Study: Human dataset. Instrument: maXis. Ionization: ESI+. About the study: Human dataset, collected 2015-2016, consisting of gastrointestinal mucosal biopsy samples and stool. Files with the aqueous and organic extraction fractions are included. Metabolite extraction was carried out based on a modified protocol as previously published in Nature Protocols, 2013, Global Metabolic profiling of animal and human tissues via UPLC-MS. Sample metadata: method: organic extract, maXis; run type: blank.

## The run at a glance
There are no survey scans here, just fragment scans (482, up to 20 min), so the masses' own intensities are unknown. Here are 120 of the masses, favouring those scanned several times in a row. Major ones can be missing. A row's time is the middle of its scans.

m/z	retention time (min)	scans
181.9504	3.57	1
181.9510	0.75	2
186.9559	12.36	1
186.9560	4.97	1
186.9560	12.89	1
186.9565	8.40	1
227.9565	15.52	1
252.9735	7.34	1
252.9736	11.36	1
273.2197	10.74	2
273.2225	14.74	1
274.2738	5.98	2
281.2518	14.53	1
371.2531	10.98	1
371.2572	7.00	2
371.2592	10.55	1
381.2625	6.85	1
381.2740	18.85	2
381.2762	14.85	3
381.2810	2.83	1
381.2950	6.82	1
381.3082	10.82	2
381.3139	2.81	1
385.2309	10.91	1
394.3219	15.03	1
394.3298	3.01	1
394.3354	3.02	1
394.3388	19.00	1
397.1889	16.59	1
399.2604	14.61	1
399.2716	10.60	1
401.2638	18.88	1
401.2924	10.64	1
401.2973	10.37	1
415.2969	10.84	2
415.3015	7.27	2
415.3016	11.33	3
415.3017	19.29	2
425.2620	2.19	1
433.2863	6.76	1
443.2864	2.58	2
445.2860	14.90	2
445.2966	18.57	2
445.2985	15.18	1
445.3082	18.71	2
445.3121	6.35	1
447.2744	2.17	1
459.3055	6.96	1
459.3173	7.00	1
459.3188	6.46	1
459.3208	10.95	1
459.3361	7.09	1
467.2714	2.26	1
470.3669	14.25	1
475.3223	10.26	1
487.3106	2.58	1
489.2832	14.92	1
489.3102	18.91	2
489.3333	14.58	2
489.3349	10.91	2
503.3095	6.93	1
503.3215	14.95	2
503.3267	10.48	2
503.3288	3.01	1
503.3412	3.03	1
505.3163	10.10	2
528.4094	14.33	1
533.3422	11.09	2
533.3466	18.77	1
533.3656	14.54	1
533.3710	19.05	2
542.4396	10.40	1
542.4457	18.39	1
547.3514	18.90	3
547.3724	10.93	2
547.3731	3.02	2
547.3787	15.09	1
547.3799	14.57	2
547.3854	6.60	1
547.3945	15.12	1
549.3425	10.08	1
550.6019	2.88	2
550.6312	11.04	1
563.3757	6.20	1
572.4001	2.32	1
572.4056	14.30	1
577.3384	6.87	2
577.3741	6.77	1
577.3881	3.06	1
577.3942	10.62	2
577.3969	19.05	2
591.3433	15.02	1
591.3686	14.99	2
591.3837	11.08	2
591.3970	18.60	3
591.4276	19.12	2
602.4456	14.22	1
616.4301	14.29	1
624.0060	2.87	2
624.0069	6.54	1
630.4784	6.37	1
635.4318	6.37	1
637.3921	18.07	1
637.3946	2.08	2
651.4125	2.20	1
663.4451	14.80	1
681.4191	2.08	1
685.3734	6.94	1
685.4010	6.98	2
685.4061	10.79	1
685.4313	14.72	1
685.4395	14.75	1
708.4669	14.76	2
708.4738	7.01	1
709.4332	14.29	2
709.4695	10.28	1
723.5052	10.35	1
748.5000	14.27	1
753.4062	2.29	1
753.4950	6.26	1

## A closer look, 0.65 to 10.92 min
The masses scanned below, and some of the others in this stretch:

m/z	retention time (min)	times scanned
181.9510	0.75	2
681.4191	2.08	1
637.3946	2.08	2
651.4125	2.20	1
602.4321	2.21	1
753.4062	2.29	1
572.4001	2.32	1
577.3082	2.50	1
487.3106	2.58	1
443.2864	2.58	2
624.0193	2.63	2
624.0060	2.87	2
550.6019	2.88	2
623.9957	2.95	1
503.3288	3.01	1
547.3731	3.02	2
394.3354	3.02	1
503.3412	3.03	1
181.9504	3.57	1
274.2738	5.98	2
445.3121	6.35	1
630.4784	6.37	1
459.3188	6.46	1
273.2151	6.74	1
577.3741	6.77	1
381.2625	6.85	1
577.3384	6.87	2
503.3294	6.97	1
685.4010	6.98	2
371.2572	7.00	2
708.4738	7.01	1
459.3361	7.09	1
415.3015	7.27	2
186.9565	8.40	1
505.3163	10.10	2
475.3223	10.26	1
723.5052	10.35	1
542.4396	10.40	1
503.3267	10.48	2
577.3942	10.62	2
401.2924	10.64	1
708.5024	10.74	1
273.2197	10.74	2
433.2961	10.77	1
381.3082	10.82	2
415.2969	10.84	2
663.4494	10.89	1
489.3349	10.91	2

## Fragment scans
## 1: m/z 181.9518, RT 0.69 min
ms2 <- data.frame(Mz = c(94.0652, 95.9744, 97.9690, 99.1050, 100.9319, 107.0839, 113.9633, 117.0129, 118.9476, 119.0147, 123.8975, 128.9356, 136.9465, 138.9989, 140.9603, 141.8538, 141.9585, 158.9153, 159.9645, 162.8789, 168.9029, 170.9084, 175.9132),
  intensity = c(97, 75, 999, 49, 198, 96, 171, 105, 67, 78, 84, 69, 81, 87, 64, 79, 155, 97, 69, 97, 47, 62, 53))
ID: Reads as inorganic or metal-containing ion. A better scan would help confirm this.

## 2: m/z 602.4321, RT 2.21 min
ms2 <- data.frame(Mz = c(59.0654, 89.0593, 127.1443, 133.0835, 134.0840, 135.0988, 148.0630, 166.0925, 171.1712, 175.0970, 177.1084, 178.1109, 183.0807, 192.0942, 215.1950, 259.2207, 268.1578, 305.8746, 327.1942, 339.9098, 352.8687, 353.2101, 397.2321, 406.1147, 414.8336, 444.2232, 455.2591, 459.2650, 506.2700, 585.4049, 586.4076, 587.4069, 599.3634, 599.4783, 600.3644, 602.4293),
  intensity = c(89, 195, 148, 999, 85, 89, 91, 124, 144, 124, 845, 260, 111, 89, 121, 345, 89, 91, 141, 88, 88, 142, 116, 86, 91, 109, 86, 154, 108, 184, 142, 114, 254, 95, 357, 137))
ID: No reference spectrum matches. No formula scored well. Mass differences fit NH3 to 585.4049.

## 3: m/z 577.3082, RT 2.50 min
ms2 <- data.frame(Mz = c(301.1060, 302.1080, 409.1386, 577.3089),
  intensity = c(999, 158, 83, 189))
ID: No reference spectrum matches. Ranked ion formulas (unconfirmed): C28H46N2NaO9+, score 0.16.

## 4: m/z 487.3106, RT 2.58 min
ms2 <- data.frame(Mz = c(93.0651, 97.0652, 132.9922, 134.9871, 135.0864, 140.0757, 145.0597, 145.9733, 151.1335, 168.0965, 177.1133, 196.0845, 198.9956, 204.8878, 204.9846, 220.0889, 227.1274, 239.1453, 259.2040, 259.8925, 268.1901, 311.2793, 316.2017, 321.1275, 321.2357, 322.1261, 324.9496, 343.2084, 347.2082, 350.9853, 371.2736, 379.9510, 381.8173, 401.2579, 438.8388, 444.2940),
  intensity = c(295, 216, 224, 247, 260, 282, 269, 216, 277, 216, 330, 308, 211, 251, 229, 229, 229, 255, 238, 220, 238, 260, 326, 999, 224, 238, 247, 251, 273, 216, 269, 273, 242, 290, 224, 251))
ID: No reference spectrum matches. No formula scored well. Mass differences fit C6H8O6 to 311.2793.

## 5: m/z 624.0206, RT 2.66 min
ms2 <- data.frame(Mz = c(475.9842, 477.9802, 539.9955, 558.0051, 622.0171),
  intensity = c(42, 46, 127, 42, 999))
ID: Reads as inorganic or metal-containing ion. A better scan would help confirm this.

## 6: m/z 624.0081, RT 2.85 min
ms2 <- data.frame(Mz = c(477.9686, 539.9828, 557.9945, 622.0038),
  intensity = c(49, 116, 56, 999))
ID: Reads as inorganic or metal-containing ion.

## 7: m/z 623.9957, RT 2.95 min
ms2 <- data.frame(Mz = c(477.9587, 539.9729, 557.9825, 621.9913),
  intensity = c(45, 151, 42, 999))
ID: Reads as inorganic or metal-containing ion.

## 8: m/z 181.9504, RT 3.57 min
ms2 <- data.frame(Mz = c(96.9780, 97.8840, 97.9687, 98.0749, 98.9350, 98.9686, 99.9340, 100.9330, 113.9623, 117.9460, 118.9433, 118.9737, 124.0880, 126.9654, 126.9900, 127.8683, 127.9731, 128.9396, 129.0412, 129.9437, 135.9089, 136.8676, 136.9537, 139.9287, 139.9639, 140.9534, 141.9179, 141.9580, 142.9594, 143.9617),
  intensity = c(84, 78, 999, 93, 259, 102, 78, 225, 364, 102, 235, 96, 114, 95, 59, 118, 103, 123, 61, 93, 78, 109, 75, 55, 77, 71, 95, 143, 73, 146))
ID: Reads as inorganic or metal-containing ion. A better scan would help confirm this.

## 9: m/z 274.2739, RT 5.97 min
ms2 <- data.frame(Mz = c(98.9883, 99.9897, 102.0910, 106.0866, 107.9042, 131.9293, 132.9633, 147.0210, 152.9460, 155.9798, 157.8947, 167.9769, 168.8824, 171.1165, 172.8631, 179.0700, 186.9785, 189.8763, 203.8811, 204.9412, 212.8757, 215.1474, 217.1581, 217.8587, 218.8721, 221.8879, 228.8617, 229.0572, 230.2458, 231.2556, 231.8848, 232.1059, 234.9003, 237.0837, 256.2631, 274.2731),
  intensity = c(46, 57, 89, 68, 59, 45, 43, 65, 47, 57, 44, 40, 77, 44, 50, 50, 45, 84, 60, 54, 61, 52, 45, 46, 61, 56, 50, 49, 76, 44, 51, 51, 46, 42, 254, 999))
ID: Ion formula C16H36NO2+; adduct and structure open.

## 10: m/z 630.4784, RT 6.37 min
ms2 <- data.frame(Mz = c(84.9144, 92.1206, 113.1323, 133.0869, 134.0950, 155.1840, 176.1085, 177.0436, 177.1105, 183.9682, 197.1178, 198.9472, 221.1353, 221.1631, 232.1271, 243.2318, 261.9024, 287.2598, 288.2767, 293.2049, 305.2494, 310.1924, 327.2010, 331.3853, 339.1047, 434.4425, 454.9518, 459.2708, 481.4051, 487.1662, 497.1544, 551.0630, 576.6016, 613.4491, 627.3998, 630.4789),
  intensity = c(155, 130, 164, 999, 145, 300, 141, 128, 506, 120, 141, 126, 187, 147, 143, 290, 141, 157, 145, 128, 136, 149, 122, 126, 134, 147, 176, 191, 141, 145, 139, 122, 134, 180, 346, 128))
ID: Tentative composition C31H68NO11+.

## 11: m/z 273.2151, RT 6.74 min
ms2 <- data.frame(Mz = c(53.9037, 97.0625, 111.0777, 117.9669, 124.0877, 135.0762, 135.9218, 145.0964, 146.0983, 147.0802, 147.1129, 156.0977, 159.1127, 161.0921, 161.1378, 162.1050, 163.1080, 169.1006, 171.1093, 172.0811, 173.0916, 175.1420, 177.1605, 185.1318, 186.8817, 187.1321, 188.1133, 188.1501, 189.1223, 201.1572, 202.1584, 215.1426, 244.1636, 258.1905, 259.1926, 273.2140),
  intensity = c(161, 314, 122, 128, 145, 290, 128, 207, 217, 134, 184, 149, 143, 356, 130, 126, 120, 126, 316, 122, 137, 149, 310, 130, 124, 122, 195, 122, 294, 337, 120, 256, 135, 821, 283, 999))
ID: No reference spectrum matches. No formula scored well.

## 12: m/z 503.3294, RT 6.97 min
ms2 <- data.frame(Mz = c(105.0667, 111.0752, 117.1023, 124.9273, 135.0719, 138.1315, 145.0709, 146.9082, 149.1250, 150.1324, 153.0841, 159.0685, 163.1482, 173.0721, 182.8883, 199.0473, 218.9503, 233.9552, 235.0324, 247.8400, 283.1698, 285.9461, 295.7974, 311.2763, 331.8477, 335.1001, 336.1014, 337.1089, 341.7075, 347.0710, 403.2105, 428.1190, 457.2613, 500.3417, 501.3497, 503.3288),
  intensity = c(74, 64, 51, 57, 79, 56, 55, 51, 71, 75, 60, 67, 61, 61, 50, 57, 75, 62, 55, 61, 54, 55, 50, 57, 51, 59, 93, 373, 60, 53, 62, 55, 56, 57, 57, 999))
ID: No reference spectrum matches. No formula scored well.

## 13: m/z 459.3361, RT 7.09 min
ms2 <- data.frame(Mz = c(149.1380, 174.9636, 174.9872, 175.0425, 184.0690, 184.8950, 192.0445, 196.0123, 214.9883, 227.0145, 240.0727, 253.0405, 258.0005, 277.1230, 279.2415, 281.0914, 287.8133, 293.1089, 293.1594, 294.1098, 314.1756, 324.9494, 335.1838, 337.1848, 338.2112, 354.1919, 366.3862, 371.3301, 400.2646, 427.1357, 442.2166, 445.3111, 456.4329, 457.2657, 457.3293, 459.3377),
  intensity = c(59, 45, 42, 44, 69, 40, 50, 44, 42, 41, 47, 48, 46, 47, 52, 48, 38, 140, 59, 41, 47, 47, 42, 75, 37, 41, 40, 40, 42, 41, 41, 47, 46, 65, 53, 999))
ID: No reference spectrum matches. No formula scored well. Mass differences fit C3H9N to 400.2646.

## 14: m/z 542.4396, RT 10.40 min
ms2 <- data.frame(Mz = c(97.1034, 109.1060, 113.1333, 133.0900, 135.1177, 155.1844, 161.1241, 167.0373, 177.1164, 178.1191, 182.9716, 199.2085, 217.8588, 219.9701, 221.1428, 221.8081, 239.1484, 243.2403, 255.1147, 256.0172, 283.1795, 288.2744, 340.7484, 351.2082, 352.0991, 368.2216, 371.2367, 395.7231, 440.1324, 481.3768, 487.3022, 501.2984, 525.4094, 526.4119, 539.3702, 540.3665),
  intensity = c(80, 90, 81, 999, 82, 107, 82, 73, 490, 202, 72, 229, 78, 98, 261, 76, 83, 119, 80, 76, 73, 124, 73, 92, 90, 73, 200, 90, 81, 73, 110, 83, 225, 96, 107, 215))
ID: Tentative composition C31H60NO6+.

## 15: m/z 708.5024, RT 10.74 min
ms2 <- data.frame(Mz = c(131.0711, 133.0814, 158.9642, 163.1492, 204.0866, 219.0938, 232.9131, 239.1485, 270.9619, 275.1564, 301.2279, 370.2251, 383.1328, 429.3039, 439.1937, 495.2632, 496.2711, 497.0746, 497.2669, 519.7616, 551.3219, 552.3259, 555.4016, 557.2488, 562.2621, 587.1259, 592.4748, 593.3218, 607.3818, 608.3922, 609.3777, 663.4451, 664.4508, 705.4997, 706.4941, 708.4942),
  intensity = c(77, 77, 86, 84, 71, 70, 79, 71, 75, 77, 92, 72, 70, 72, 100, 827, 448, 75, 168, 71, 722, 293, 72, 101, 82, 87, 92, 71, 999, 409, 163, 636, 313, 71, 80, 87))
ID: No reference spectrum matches. No formula scored well. Mass differences fit C2H7N to 663.4451.

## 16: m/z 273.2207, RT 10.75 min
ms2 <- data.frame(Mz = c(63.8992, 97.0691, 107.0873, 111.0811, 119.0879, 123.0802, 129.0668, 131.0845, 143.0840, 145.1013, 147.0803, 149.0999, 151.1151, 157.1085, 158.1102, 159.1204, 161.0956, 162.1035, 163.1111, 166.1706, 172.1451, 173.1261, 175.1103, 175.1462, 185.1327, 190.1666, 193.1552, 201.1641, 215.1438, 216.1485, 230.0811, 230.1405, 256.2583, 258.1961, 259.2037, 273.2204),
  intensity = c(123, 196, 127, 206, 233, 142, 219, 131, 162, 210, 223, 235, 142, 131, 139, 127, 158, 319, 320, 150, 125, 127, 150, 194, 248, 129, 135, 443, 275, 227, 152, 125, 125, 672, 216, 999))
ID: Tentative composition C19H29O+.

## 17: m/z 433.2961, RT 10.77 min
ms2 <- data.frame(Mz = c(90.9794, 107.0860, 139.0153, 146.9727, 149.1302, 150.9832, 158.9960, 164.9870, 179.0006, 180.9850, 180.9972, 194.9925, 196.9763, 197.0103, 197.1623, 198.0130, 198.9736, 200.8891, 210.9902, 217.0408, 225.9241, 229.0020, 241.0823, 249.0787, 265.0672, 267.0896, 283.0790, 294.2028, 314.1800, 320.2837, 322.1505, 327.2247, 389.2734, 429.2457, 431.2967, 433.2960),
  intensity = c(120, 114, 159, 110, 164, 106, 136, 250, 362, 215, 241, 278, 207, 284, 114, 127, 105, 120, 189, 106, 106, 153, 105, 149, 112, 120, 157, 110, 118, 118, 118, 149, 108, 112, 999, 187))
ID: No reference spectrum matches. No formula scored well.

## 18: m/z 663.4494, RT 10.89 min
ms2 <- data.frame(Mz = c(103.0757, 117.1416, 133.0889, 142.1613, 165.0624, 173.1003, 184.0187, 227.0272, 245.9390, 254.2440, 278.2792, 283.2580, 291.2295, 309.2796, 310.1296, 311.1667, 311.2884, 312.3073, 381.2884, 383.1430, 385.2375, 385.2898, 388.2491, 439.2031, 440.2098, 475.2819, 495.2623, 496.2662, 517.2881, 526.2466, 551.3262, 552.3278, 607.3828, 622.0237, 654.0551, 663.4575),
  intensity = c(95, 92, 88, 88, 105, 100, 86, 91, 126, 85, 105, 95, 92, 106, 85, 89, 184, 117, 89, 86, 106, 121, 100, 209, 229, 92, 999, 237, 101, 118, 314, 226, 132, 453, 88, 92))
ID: C42H64O4P+; most likely C42H63O4P as [M+H]+. No structure assigned.

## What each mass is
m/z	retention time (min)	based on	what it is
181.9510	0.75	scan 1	probably an inorganic or metal-containing ion
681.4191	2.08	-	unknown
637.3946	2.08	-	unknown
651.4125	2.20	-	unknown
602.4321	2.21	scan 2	unknown
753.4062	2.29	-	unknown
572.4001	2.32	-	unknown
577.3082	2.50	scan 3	unknown
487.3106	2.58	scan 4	unknown
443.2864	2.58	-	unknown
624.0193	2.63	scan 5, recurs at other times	probably an inorganic or metal-containing ion (perhaps background, or a peak's tail)
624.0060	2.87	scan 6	probably an inorganic or metal-containing ion
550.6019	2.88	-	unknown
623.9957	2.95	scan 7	probably an inorganic or metal-containing ion
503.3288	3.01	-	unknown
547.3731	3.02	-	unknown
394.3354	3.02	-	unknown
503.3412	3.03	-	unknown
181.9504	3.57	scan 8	probably an inorganic or metal-containing ion
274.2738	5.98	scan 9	probably C16H36NO2+
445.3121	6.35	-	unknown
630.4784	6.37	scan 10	tentatively C31H68NO11+
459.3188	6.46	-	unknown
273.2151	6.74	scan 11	unknown
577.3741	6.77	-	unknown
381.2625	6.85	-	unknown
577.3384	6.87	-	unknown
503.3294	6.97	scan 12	unknown
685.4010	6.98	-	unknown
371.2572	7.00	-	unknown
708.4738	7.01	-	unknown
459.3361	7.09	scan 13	unknown
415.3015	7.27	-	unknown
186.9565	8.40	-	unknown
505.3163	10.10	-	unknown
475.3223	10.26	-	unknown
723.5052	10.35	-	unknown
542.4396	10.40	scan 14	tentatively C31H60NO6+
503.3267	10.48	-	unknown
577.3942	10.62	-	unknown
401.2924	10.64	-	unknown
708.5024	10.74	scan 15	unknown
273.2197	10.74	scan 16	tentatively C19H29O+
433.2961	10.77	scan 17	unknown
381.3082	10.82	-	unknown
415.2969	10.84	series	likely an ethoxylated polymer, one of a series 44.026 Da apart in neutral mass
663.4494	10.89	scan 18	probably C42H63O4P [M+H]+
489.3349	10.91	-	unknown